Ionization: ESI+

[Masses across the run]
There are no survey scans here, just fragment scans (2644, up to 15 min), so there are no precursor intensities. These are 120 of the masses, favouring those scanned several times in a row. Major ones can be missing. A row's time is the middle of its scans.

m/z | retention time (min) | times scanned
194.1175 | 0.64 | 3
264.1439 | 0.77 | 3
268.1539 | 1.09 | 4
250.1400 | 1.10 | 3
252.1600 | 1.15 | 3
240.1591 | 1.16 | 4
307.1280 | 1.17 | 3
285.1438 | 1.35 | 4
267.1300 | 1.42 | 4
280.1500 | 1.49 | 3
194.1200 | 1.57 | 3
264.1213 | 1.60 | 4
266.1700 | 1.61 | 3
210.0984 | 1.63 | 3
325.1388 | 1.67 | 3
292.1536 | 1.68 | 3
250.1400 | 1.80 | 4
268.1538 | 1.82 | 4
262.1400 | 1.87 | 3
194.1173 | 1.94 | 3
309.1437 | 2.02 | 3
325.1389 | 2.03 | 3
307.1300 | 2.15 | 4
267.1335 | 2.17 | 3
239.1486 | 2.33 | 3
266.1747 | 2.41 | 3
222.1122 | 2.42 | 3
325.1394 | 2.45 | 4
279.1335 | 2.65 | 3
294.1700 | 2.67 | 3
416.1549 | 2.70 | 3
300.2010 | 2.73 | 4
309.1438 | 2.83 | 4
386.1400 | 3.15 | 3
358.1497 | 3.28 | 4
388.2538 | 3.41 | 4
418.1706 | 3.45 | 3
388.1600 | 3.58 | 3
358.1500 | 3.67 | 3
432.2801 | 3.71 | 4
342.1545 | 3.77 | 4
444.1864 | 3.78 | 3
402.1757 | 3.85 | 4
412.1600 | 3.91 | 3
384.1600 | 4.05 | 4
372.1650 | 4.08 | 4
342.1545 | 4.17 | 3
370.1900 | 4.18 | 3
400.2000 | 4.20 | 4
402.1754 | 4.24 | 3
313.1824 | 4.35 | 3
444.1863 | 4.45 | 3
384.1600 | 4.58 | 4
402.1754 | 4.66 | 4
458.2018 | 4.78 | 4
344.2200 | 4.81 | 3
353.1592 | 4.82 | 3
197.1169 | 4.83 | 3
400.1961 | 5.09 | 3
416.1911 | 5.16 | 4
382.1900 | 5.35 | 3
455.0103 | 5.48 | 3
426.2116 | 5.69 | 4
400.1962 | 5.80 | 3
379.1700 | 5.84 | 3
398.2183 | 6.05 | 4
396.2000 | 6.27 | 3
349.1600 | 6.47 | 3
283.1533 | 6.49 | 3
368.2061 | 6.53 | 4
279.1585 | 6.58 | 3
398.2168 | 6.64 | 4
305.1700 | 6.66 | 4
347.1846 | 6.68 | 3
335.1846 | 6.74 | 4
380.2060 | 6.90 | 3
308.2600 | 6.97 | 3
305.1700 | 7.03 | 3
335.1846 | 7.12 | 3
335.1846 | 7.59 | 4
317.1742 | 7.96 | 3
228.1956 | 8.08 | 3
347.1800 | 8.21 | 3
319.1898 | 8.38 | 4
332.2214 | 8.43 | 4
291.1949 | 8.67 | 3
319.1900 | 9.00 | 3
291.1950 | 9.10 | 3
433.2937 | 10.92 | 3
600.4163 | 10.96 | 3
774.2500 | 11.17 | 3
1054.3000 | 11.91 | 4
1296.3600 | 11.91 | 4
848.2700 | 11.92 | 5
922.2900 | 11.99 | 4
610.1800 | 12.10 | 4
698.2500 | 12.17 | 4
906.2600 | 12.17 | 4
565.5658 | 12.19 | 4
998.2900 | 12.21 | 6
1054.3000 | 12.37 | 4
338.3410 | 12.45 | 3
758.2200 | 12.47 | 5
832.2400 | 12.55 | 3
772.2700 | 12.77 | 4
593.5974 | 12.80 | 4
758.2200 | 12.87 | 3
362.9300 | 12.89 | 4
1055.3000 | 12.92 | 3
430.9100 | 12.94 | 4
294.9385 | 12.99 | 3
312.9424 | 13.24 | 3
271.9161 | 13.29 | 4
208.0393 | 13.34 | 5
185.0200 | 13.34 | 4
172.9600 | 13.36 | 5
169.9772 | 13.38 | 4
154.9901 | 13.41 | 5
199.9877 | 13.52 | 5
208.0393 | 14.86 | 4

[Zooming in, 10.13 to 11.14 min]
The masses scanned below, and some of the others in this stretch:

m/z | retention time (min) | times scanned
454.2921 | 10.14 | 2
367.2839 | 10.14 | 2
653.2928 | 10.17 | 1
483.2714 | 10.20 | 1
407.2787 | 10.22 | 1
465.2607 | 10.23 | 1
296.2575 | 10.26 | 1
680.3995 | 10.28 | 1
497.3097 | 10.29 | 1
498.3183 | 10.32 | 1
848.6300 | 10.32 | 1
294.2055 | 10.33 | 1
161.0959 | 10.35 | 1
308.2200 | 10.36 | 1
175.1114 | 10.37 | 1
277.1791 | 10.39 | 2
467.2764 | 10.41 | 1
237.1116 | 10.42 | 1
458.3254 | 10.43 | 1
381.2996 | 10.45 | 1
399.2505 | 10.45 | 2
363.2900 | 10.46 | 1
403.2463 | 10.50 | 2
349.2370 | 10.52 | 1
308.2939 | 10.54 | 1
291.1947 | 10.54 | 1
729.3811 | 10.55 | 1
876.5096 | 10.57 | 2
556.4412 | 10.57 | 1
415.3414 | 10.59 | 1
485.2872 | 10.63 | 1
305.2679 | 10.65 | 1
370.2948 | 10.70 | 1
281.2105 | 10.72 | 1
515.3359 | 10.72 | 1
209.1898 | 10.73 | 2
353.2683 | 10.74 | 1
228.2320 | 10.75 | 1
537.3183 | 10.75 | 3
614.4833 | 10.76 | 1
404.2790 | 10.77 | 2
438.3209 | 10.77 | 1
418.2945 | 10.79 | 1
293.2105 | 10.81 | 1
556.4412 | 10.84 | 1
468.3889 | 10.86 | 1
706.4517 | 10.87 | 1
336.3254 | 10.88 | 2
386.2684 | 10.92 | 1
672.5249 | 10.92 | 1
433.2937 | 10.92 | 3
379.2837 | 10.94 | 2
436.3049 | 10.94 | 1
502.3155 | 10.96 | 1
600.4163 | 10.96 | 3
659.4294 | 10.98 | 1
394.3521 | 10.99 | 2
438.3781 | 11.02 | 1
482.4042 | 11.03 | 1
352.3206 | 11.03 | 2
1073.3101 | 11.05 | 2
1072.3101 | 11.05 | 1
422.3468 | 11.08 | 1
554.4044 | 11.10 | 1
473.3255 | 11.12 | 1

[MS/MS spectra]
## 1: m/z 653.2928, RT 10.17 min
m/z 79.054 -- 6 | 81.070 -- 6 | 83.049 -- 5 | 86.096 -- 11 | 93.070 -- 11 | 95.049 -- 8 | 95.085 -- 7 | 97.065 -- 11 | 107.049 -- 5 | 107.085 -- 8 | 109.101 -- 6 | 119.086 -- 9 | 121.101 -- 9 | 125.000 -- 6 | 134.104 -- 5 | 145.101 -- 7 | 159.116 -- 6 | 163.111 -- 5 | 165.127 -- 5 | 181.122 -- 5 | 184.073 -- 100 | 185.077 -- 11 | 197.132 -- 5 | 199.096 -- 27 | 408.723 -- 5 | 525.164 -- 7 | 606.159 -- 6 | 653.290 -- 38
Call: Low-mass fragments fit 159.116 C12H15+, 119.086 C9H11+, 109.101 C8H13+, 107.085 C8H11+, 97.065 C6H9O+, 95.085 C7H11+, 95.049 C6H7O+, 93.070 C7H9+, 86.096 C5H12N+, 83.049 C5H7O+, 81.070 C6H9+, 79.054 C6H7+. Formula: undetermined. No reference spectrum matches.

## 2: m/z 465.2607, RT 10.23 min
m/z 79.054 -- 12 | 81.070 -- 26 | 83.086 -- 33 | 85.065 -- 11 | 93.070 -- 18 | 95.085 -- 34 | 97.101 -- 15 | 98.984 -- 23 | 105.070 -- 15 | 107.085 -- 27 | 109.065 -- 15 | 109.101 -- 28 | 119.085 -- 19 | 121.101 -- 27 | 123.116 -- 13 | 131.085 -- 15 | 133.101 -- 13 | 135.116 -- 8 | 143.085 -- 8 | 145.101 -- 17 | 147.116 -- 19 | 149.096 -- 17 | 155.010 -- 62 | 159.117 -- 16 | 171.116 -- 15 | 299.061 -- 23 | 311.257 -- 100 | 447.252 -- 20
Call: Ion formula probably C22H42O8P+. This scan alone may not settle the call. (p = 0.79).
Assigned peaks: 311.257 = C19H35O3+; 171.116 = C13H15+; 159.117 = C12H15+; 155.010 = C3H8O5P+; 149.096 = C10H13O+; 147.116 = C11H15+; 143.085 = C11H11+; 135.116 = C10H15+; 131.085 = C10H11+; 123.116 = C9H15+; 119.085 = C9H11+; 109.101 = C8H13+; 109.065 = C7H9O+; 107.085 = C8H11+; 105.070 = C8H9+; 98.984 = H4O4P+; 97.101 = C7H13+; 95.085 = C7H11+; 93.070 = C7H9+; 85.065 = C5H9O+; 83.086 = C6H11+; 81.070 = C6H9+; 79.054 = C6H7+

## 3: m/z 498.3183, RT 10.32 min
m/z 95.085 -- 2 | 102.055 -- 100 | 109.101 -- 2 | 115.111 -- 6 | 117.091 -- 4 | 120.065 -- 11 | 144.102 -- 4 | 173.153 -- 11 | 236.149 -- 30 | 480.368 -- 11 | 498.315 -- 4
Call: Ion formula probably C23H49NO8P+. (p = 0.50). Class: Glycerophospholipids.
Structure candidates for C23H48NO8P [M+H]+, most likely first: CCCCCCCCCCCCCCCCOCC(O)COP(=O)(O)OC(C)C(N)C(=O)O, p=10%; other, p=90%
Assigned peaks: 498.315 = precursor; 236.149 = C10H22NO5+; 173.153 = C10H21O2+; 144.102 = C7H14NO2+; 120.065 = C4H10NO3+; 115.111 = C7H15O+; 102.055 = C4H8NO2+

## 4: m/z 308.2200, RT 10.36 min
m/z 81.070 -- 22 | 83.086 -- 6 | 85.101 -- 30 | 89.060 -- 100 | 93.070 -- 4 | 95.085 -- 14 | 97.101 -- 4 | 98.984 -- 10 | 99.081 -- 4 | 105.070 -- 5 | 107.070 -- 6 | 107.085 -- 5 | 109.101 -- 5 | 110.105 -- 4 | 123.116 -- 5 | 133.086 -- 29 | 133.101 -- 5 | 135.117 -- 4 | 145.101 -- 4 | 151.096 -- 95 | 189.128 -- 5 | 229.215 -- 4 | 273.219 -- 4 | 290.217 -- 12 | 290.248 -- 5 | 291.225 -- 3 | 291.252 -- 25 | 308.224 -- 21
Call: Low-mass fragments fit 123.116 C9H15+, 109.101 C8H13+, 107.085 C8H11+, 107.070 C4H11O3+, 105.070 C8H9+, 95.085 C7H11+, 89.060 C4H9O2+, 85.101 C6H13+, 83.086 C6H11+, 81.070 C6H9+. Possible markers: 89.060 (polyethylene glycol unit). Formula: undetermined. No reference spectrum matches. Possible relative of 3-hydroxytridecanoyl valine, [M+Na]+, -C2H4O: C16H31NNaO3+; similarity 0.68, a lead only.

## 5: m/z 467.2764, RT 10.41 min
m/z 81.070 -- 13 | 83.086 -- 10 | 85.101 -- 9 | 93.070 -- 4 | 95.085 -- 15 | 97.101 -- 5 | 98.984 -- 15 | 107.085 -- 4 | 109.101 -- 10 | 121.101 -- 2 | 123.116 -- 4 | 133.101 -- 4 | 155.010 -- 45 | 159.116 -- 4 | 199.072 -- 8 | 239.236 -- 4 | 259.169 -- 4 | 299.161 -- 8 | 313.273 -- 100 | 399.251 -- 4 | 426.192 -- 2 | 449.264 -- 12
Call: Ion formula probably C22H44O8P+. (p = 0.81).
Assigned peaks: 449.264 = C22H42O7P+; 313.273 = C19H37O3+; 299.161 = C12H28O6P+; 199.072 = C6H16O5P+; 155.010 = C3H8O5P+; 123.116 = C9H15+; 109.101 = C8H13+; 107.085 = C8H11+; 98.984 = H4O4P+; 97.101 = C7H13+; 95.085 = C7H11+; 85.101 = C6H13+; 83.086 = C6H11+; 81.070 = C6H9+

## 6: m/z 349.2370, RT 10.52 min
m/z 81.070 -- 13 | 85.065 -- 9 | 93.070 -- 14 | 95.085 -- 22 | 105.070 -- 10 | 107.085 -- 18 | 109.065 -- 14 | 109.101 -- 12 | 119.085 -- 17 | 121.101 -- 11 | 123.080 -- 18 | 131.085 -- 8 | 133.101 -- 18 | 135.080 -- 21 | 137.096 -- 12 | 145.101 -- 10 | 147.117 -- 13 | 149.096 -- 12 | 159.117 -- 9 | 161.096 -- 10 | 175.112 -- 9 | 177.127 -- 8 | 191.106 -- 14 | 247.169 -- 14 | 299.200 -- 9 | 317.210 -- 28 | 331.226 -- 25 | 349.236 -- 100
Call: The ion is C21H33O4+. (p = 1.00).
Assigned peaks: 349.236 = precursor; 331.226 = C21H31O3+; 317.210 = C20H29O3+; 299.200 = C20H27O2+; 247.169 = C16H23O2+; 191.106 = C12H15O2+; 177.127 = C12H17O+; 175.112 = C12H15O+; 161.096 = C11H13O+; 159.117 = C12H15+; 149.096 = C10H13O+; 147.117 = C11H15+; 137.096 = C9H13O+; 135.080 = C9H11O+; 131.085 = C10H11+; 123.080 = C8H11O+; 119.085 = C9H11+; 109.101 = C8H13+; 109.065 = C7H9O+; 107.085 = C8H11+; 105.070 = C8H9+; 95.085 = C7H11+; 93.070 = C7H9+; 85.065 = C5H9O+; 81.070 = C6H9+

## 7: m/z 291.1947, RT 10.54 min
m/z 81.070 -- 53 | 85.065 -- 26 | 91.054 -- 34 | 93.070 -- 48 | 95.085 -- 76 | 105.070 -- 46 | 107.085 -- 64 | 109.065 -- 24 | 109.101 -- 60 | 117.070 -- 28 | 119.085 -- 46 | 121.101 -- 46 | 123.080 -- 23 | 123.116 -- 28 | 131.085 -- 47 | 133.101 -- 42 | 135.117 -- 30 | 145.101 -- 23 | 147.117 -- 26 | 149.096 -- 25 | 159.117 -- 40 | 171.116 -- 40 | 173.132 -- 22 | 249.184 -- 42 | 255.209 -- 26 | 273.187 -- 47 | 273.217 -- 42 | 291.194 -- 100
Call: The ion is C18H27O3+. (p = 1.00).
Assigned peaks: 291.194 = precursor; 249.184 = C16H25O2+; 173.132 = C13H17+; 171.116 = C13H15+; 159.117 = C12H15+; 149.096 = C10H13O+; 147.117 = C11H15+; 135.117 = C10H15+; 131.085 = C10H11+; 123.116 = C9H15+; 123.080 = C8H11O+; 119.085 = C9H11+; 117.070 = C9H9+; 109.101 = C8H13+; 109.065 = C7H9O+; 107.085 = C8H11+; 105.070 = C8H9+; 95.085 = C7H11+; 93.070 = C7H9+; 91.054 = C7H7+; 85.065 = C5H9O+; 81.070 = C6H9+

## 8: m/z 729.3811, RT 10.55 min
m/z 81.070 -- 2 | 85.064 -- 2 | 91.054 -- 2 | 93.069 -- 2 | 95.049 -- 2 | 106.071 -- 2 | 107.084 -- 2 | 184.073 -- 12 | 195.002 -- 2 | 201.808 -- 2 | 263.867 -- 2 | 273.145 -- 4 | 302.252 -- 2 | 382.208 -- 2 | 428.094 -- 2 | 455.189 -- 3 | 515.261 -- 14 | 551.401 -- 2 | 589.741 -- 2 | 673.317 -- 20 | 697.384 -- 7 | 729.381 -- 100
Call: Neutral losses: C4H8 to 673.317. Low-mass fragments fit 95.049 C6H7O+, 93.069 C7H9+, 91.054 C7H7+, 81.070 C6H9+. Formula: undetermined. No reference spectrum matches.

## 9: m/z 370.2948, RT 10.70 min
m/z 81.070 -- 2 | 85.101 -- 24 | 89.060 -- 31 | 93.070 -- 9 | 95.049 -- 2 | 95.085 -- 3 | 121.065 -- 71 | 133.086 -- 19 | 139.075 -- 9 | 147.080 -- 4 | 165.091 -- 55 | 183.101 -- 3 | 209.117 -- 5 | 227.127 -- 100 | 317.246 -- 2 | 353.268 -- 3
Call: C21H40NO4+; most likely C21H36O4 as [M+NH4]+. No structure assigned. (p = 0.99). Class: Phenol ethers.
Structure candidates for C21H36O4 [M+NH4]+, most likely first: CCCCCCC(C)(C)c1ccc(OCCOCCOCCO)cc1, p=29%; other, p=71%
Assigned peaks: 227.127 = C12H19O4+; 165.091 = C10H13O2+; 147.080 = C10H11O+; 139.075 = C8H11O2+; 121.065 = C8H9O+; 93.070 = C7H9+; 85.101 = C6H13+

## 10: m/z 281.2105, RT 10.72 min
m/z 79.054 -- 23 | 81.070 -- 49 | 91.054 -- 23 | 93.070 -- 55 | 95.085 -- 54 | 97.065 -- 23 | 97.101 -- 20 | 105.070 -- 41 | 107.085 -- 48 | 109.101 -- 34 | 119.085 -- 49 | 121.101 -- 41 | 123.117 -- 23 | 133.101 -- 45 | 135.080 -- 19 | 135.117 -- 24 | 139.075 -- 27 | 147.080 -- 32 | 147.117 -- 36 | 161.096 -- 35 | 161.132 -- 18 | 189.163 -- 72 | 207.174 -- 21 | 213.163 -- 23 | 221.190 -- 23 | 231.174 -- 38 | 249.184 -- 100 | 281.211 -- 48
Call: The ion is C17H29O3+. (p = 1.00).
Assigned peaks: 281.211 = precursor; 249.184 = C16H25O2+; 231.174 = C16H23O+; 221.190 = C15H25O+; 213.163 = C16H21+; 207.174 = C14H23O+; 189.163 = C14H21+; 161.132 = C12H17+; 147.117 = C11H15+; 147.080 = C10H11O+; 139.075 = C8H11O2+; 135.117 = C10H15+; 135.080 = C9H11O+; 123.117 = C9H15+; 119.085 = C9H11+; 109.101 = C8H13+; 107.085 = C8H11+; 105.070 = C8H9+; 97.101 = C7H13+; 97.065 = C6H9O+; 95.085 = C7H11+; 93.070 = C7H9+; 91.054 = C7H7+; 81.070 = C6H9+; 79.054 = C6H7+

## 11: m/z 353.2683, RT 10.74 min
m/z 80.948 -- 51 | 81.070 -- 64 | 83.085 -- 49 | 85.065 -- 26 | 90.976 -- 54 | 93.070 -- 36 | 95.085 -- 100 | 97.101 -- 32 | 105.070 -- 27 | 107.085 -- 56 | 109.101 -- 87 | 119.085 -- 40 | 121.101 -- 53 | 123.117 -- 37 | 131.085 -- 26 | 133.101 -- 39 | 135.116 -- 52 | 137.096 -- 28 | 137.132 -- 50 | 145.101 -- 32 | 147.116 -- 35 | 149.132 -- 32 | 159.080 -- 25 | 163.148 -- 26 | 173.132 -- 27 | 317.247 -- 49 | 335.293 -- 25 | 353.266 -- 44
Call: Comes out with scan 9, and the two masses fit one molecule, C21H36O4, as [M+NH4]+ there and [M+H]+ here. So this ion is probably C21H37O4+.
Assigned peaks: 353.266 = precursor; 317.247 = C21H33O2+; 173.132 = C13H17+; 163.148 = C12H19+; 159.080 = C11H11O+; 149.132 = C11H17+; 147.116 = C11H15+; 137.132 = C10H17+; 137.096 = C9H13O+; 135.116 = C10H15+; 131.085 = C10H11+; 123.117 = C9H15+; 119.085 = C9H11+; 109.101 = C8H13+; 107.085 = C8H11+; 105.070 = C8H9+; 97.101 = C7H13+; 95.085 = C7H11+; 93.070 = C7H9+; 85.065 = C5H9O+; 83.085 = C6H11+; 81.070 = C6H9+

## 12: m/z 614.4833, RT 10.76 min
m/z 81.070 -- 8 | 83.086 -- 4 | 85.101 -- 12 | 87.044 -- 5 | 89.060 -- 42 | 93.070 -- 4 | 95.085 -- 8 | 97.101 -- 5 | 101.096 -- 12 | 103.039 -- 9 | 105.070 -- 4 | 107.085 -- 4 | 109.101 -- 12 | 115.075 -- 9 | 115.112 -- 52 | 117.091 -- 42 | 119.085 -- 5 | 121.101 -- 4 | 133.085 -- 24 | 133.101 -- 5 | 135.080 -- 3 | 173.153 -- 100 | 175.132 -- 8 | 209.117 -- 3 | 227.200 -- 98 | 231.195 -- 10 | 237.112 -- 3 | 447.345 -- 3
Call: C31H68NO10+; most likely C31H64O10 as [M+NH4]+. No structure assigned. (p = 0.94). Class: Organooxygen compounds.
Structure candidates for C31H64O10 [M+NH4]+, most likely first: CCCCOCC(C)OCC(C)OCC(C)OCC(C)OCC(C)OCC(C)OCC(C)OCC(C)OCC(C)O, p=43%; CCCCOC(C)COC(C)COC(C)COC(C)COC(C)COC(C)COC(C)COC(C)COC(C)CO, p=14%; other, p=43%
Assigned peaks: 231.195 = C13H27O3+; 227.200 = C14H27O2+; 175.132 = C9H19O3+; 173.153 = C10H21O2+; 119.085 = C9H11+; 117.091 = C6H13O2+; 115.112 = C7H15O+; 115.075 = C6H11O2+; 109.101 = C8H13+; 103.039 = C4H7O3+; 101.096 = C6H13O+; 97.101 = C7H13+; 95.085 = C7H11+; 93.070 = C7H9+; 89.060 = C4H9O2+; 87.044 = C4H7O2+; 85.101 = C6H13+; 81.070 = C6H9+

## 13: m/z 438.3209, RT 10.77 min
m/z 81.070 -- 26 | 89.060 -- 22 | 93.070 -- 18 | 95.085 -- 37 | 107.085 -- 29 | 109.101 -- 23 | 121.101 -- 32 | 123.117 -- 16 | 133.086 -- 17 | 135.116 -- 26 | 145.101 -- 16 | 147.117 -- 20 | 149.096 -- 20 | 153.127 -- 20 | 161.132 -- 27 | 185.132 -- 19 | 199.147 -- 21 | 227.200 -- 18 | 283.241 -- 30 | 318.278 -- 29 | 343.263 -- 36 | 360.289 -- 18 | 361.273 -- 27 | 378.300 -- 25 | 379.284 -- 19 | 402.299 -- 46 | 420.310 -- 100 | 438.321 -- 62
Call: The ion is C25H44NO5+. (p = 0.99).
Assigned peaks: 438.321 = precursor; 420.310 = C25H42NO4+; 402.299 = C25H40NO3+; 379.284 = C23H39O4+; 378.300 = C23H40NO3+; 361.273 = C23H37O3+; 360.289 = C23H38NO2+; 343.263 = C23H35O2+; 318.278 = C21H36NO+; 227.200 = C14H27O2+; 199.147 = C15H19+; 185.132 = C14H17+; 161.132 = C12H17+; 153.127 = C10H17O+; 149.096 = C10H13O+; 147.117 = C11H15+; 135.116 = C10H15+; 123.117 = C9H15+; 109.101 = C8H13+; 107.085 = C8H11+; 95.085 = C7H11+; 93.070 = C7H9+; 81.070 = C6H9+

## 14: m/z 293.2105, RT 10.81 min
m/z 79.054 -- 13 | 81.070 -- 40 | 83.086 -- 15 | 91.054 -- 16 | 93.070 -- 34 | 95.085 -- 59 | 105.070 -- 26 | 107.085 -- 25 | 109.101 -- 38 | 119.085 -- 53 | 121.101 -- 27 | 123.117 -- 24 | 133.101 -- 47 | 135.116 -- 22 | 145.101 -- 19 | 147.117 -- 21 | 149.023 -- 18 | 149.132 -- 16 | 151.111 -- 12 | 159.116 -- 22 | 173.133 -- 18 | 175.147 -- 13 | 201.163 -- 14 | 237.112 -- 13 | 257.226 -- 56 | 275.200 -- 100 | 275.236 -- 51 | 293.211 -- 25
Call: The ion is C18H29O3+. (p = 1.00).
Assigned peaks: 293.211 = precursor; 275.200 = C18H27O2+; 201.163 = C15H21+; 175.147 = C13H19+; 173.133 = C13H17+; 159.116 = C12H15+; 151.111 = C10H15O+; 149.132 = C11H17+; 147.117 = C11H15+; 135.116 = C10H15+; 123.117 = C9H15+; 119.085 = C9H11+; 109.101 = C8H13+; 107.085 = C8H11+; 105.070 = C8H9+; 95.085 = C7H11+; 93.070 = C7H9+; 91.054 = C7H7+; 83.086 = C6H11+; 81.070 = C6H9+; 79.054 = C6H7+

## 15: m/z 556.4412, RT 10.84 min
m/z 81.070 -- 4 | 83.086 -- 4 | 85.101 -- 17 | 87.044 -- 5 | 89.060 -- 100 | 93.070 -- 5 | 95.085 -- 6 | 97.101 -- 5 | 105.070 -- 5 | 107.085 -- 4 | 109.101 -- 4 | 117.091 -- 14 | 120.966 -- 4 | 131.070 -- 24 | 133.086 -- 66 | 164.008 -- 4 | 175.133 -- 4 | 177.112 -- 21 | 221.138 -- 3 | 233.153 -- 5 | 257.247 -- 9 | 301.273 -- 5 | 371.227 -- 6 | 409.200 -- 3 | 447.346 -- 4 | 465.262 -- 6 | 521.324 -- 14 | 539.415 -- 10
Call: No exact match. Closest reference: Polidocanol, CCCCCCCCCCCCOCCOCCOCCOCCOCCOCCOCCOCCOCCO ([M+NH4]+ 600.4681), shifted by -44.0262 (-C2H4O). (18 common, 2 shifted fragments) That gives C28H58O9 ([M+NH4]+). The link is tentative.
Assigned peaks: 539.415 = C28H59O9+; 371.227 = C16H35O9+; 301.273 = C18H37O3+; 257.247 = C16H33O2+; 221.138 = C10H21O5+; 177.112 = C8H17O4+; 131.070 = C6H11O3+; 117.091 = C6H13O2+; 97.101 = C7H13+; 89.060 = C4H9O2+; 87.044 = C4H7O2+; 85.101 = C6H13+; 83.086 = C6H11+

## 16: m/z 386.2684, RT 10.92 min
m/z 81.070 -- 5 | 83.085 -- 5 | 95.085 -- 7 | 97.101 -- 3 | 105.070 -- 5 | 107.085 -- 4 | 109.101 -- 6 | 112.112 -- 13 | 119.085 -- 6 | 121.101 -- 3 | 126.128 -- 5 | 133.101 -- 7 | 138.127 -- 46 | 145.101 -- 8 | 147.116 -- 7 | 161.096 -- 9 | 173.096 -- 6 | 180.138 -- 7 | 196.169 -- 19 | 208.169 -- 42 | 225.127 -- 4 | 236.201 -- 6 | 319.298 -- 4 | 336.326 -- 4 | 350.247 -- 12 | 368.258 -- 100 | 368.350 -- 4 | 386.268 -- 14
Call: The ion is C24H36NO3+. (p = 1.00).
Assigned peaks: 386.268 = precursor; 368.258 = C24H34NO2+; 350.247 = C24H32NO+; 236.201 = C15H26NO+; 225.127 = C16H17O+; 208.169 = C13H22NO+; 196.169 = C12H22NO+; 180.138 = C11H18NO+; 173.096 = C12H13O+; 161.096 = C11H13O+; 147.116 = C11H15+; 138.127 = C9H16N+; 126.128 = C8H16N+; 119.085 = C9H11+; 112.112 = C7H14N+; 109.101 = C8H13+; 105.070 = C8H9+; 95.085 = C7H11+; 83.085 = C6H11+; 81.070 = C6H9+

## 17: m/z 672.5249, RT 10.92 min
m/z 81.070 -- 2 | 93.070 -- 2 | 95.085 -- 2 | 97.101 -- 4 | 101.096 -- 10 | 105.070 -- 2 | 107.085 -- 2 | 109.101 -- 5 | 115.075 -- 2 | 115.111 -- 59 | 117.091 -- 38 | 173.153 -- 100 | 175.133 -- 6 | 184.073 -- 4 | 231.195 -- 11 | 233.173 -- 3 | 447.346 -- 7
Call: C34H74NO11+; most likely C34H70O11 as [M+NH4]+. No structure assigned. (p = 0.95). Class: Organooxygen compounds.
Structure candidates for C34H70O11 [M+NH4]+, most likely first: CCCCOC(C)COC(C)COC(C)COC(C)COC(C)COC(C)COC(C)COC(C)COC(C)COC(C)CO, p=15%; CCCCOCC(C)OCC(C)OCC(C)OCC(C)OCC(C)OCC(C)OCC(C)OCC(C)OCC(C)OCC(C)O (in silico), p=12%; other, p=73%
Assigned peaks: 231.195 = C13H27O3+; 175.133 = C9H19O3+; 173.153 = C10H21O2+; 117.091 = C6H13O2+; 115.111 = C7H15O+; 109.101 = C8H13+; 101.096 = C6H13O+; 97.101 = C7H13+

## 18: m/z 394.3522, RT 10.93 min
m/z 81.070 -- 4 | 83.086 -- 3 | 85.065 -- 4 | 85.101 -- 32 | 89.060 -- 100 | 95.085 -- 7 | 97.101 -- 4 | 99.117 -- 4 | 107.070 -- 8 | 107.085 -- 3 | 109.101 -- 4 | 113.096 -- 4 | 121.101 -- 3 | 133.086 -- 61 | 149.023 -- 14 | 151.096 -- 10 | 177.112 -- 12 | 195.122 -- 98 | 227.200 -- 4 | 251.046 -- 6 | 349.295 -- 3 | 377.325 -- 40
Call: C21H48NO5+; most likely C21H44O5 as [M+NH4]+. No structure assigned. (p = 0.93). Class: Organooxygen compounds.
Structure candidates for C21H44O5 [M+NH4]+, most likely first: 2-[2-[2-(2-tridecoxyethoxy)ethoxy]ethoxy]ethanol, CCCCCCCCCCCCCOCCOCCOCCOCCO, p=13%; 2-[2-[2-(2-tridecan-7-yloxyethoxy)ethoxy]ethoxy]ethanol, CCCCCCC(CCCCCC)OCCOCCOCCOCCO, p=6%; CCCCCCCCCCCC(C)OCCOCCOCCOCCO (in silico), p=4%; other, p=77%
Assigned peaks: 377.325 = C21H45O5+; 195.122 = C8H19O5+; 151.096 = C6H15O4+; 109.101 = C8H13+; 107.070 = C4H11O3+; 99.117 = C7H15+; 97.101 = C7H13+; 95.085 = C7H11+; 85.101 = C6H13+; 85.065 = C5H9O+

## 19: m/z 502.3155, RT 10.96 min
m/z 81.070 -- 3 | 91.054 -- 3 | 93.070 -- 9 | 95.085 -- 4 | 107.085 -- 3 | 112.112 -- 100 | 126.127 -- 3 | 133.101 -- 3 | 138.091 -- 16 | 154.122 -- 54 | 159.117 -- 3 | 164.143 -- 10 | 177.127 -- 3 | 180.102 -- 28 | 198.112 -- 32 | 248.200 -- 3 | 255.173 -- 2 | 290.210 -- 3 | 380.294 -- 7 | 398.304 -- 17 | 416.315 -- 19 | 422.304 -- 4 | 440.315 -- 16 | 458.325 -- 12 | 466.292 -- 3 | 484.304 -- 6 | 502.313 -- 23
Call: The ion is C29H44NO6+. (p = 0.97).
Assigned peaks: 502.313 = precursor; 484.304 = C29H42NO5+; 458.325 = C28H44NO4+; 440.315 = C28H42NO3+; 416.315 = C26H42NO3+; 398.304 = C26H40NO2+; 380.294 = C26H38NO+; 198.112 = C10H16NO3+; 180.102 = C10H14NO2+; 164.143 = C11H18N+; 154.122 = C9H16NO+; 138.091 = C8H12NO+; 112.112 = C7H14N+; 93.070 = C7H9+

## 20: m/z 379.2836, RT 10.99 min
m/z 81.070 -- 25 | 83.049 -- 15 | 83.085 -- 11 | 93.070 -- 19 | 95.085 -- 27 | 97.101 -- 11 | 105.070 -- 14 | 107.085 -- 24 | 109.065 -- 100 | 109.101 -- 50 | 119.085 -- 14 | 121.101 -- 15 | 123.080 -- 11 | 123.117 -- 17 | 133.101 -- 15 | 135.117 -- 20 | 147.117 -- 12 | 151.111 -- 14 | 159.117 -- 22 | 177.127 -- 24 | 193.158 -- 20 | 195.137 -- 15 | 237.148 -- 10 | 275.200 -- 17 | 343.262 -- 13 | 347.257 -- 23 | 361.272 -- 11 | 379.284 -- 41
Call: The ion is C23H39O4+. (p = 1.00).
Assigned peaks: 379.284 = precursor; 361.272 = C23H37O3+; 347.257 = C22H35O3+; 343.262 = C23H35O2+; 275.200 = C18H27O2+; 237.148 = C14H21O3+; 195.137 = C12H19O2+; 193.158 = C13H21O+; 177.127 = C12H17O+; 159.117 = C12H15+; 151.111 = C10H15O+; 147.117 = C11H15+; 135.117 = C10H15+; 123.117 = C9H15+; 123.080 = C8H11O+; 119.085 = C9H11+; 109.101 = C8H13+; 109.065 = C7H9O+; 107.085 = C8H11+; 105.070 = C8H9+; 97.101 = C7H13+; 95.085 = C7H11+; 93.070 = C7H9+; 83.085 = C6H11+; 83.049 = C5H7O+; 81.070 = C6H9+

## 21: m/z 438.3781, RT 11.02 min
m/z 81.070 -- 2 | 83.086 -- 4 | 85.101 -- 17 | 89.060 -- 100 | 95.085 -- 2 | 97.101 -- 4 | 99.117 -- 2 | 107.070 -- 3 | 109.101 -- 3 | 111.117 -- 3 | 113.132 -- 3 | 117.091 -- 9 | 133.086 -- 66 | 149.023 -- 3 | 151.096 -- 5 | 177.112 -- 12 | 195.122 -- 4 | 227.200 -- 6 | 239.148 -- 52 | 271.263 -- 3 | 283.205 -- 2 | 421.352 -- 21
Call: C23H52NO6+; most likely C23H48O6 as [M+NH4]+. No structure assigned. (p = 0.98). Class: Organooxygen compounds.
Assigned peaks: 421.352 = C23H49O6+; 239.148 = C10H23O6+; 227.200 = C14H27O2+; 151.096 = C6H15O4+; 117.091 = C6H13O2+; 85.101 = C6H13+

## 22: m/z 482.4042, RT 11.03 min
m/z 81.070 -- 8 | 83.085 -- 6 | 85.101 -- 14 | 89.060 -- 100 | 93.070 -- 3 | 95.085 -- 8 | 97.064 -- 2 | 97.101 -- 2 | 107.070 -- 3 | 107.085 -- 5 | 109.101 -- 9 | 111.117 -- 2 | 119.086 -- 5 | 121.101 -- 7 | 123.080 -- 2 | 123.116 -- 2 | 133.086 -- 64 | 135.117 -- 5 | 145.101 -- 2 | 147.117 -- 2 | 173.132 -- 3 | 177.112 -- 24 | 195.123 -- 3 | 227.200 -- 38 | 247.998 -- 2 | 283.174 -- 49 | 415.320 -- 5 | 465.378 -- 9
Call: C25H56NO7+; most likely C25H52O7 as [M+NH4]+. No structure assigned. (p = 0.92). Class: Organooxygen compounds.
Assigned peaks: 465.378 = C25H53O7+; 283.174 = C12H27O7+; 227.200 = C14H27O2+; 135.117 = C10H15+; 119.086 = C9H11+; 109.101 = C8H13+; 107.085 = C8H11+; 95.085 = C7H11+; 85.101 = C6H13+; 83.085 = C6H11+; 81.070 = C6H9+

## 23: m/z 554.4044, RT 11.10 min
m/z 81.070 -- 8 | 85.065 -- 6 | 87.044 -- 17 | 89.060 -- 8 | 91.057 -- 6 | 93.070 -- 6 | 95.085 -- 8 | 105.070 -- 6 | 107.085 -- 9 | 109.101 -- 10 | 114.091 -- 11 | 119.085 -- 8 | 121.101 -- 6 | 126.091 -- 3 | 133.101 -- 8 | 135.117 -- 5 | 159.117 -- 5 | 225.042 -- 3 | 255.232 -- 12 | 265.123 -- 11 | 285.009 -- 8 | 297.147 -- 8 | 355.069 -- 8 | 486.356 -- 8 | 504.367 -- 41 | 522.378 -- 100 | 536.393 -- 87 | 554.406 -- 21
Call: The ion is C31H56NO7+. (p = 0.98).
Assigned peaks: 554.406 = precursor; 536.393 = C31H54NO6+; 522.378 = C30H52NO6+; 504.367 = C30H50NO5+; 486.356 = C30H48NO4+; 297.147 = C19H21O3+; 265.123 = C18H17O2+; 255.232 = C16H31O2+; 159.117 = C12H15+; 135.117 = C10H15+; 119.085 = C9H11+; 114.091 = C6H12NO+; 109.101 = C8H13+; 107.085 = C8H11+; 105.070 = C8H9+; 95.085 = C7H11+; 93.070 = C7H9+; 87.044 = C4H7O2+; 85.065 = C5H9O+; 81.070 = C6H9+

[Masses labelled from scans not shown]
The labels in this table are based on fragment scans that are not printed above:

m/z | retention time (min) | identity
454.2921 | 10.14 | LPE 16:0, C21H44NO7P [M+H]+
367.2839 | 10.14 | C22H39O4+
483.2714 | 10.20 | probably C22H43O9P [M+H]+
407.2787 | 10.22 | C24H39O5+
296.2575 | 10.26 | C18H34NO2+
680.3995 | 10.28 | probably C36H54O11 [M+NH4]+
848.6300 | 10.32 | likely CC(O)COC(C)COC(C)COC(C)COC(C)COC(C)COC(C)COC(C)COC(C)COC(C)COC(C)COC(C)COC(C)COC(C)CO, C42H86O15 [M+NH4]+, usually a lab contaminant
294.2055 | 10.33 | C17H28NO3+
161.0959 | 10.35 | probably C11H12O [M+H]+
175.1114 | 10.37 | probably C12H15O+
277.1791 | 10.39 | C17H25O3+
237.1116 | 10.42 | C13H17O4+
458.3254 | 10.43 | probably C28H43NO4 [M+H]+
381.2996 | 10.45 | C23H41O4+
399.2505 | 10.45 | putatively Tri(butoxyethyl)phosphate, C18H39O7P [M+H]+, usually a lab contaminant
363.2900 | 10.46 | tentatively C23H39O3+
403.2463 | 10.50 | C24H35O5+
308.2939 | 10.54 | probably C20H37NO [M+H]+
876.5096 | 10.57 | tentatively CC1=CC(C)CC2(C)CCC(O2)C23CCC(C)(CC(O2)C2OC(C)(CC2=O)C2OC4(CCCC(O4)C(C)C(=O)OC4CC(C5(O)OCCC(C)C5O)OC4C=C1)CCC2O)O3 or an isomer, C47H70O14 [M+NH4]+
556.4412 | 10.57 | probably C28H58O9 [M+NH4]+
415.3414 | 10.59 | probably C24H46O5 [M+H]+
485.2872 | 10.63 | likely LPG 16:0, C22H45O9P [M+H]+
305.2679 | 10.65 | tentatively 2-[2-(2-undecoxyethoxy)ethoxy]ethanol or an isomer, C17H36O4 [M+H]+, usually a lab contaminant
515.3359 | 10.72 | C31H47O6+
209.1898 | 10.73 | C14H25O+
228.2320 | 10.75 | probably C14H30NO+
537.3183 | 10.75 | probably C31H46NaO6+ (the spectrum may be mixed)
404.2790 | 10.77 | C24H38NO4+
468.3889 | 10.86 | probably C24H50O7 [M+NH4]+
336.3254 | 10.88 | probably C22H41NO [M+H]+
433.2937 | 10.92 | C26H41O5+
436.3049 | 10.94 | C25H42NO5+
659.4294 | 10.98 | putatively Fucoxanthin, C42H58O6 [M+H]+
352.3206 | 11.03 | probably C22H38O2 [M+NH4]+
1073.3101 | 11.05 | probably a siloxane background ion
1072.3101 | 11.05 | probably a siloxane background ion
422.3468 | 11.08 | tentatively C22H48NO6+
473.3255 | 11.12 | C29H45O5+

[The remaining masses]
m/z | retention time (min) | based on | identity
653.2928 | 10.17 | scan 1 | not assigned
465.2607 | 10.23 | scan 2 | tentatively C22H42O8P+
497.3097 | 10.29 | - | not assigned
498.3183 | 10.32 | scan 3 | tentatively C23H49NO8P+
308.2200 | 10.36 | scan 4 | not assigned
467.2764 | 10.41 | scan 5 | tentatively C22H44O8P+
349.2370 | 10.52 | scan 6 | C21H33O4+
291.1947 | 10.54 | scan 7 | C18H27O3+
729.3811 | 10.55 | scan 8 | not assigned
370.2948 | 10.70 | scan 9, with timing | probably [M+NH4]+ of the molecule that gives 353.2683 (C21H36O4)
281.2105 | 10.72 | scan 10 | C17H29O3+
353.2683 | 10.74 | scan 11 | probably C21H36O4 [M+H]+
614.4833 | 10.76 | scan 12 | probably C31H64O10 [M+NH4]+, in a PEG-type series, so probably a contaminant
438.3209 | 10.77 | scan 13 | C25H44NO5+
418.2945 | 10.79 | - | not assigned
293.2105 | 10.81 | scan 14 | C18H29O3+
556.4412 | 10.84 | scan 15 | probably C28H58O9 [M+NH4]+
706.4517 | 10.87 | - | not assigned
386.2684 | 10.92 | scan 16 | C24H36NO3+
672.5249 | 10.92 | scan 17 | probably C34H70O11 [M+NH4]+
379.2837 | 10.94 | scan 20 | C23H39O4+
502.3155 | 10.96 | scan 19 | C29H44NO6+
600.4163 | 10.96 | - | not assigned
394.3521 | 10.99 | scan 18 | probably C21H44O5 [M+NH4]+, in a PEG-type series, so probably a contaminant
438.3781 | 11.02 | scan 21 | probably C23H48O6 [M+NH4]+, in a PEG-type series, so probably a contaminant
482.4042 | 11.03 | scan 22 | probably C25H52O7 [M+NH4]+, in a PEG-type series, so probably a contaminant
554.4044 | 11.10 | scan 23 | C31H56NO7+

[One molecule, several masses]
- At 10.74 min, 2 masses probably come from one molecule, C21H36O4: 353.2683 [M+H]+ and 370.2948 [M+NH4]+.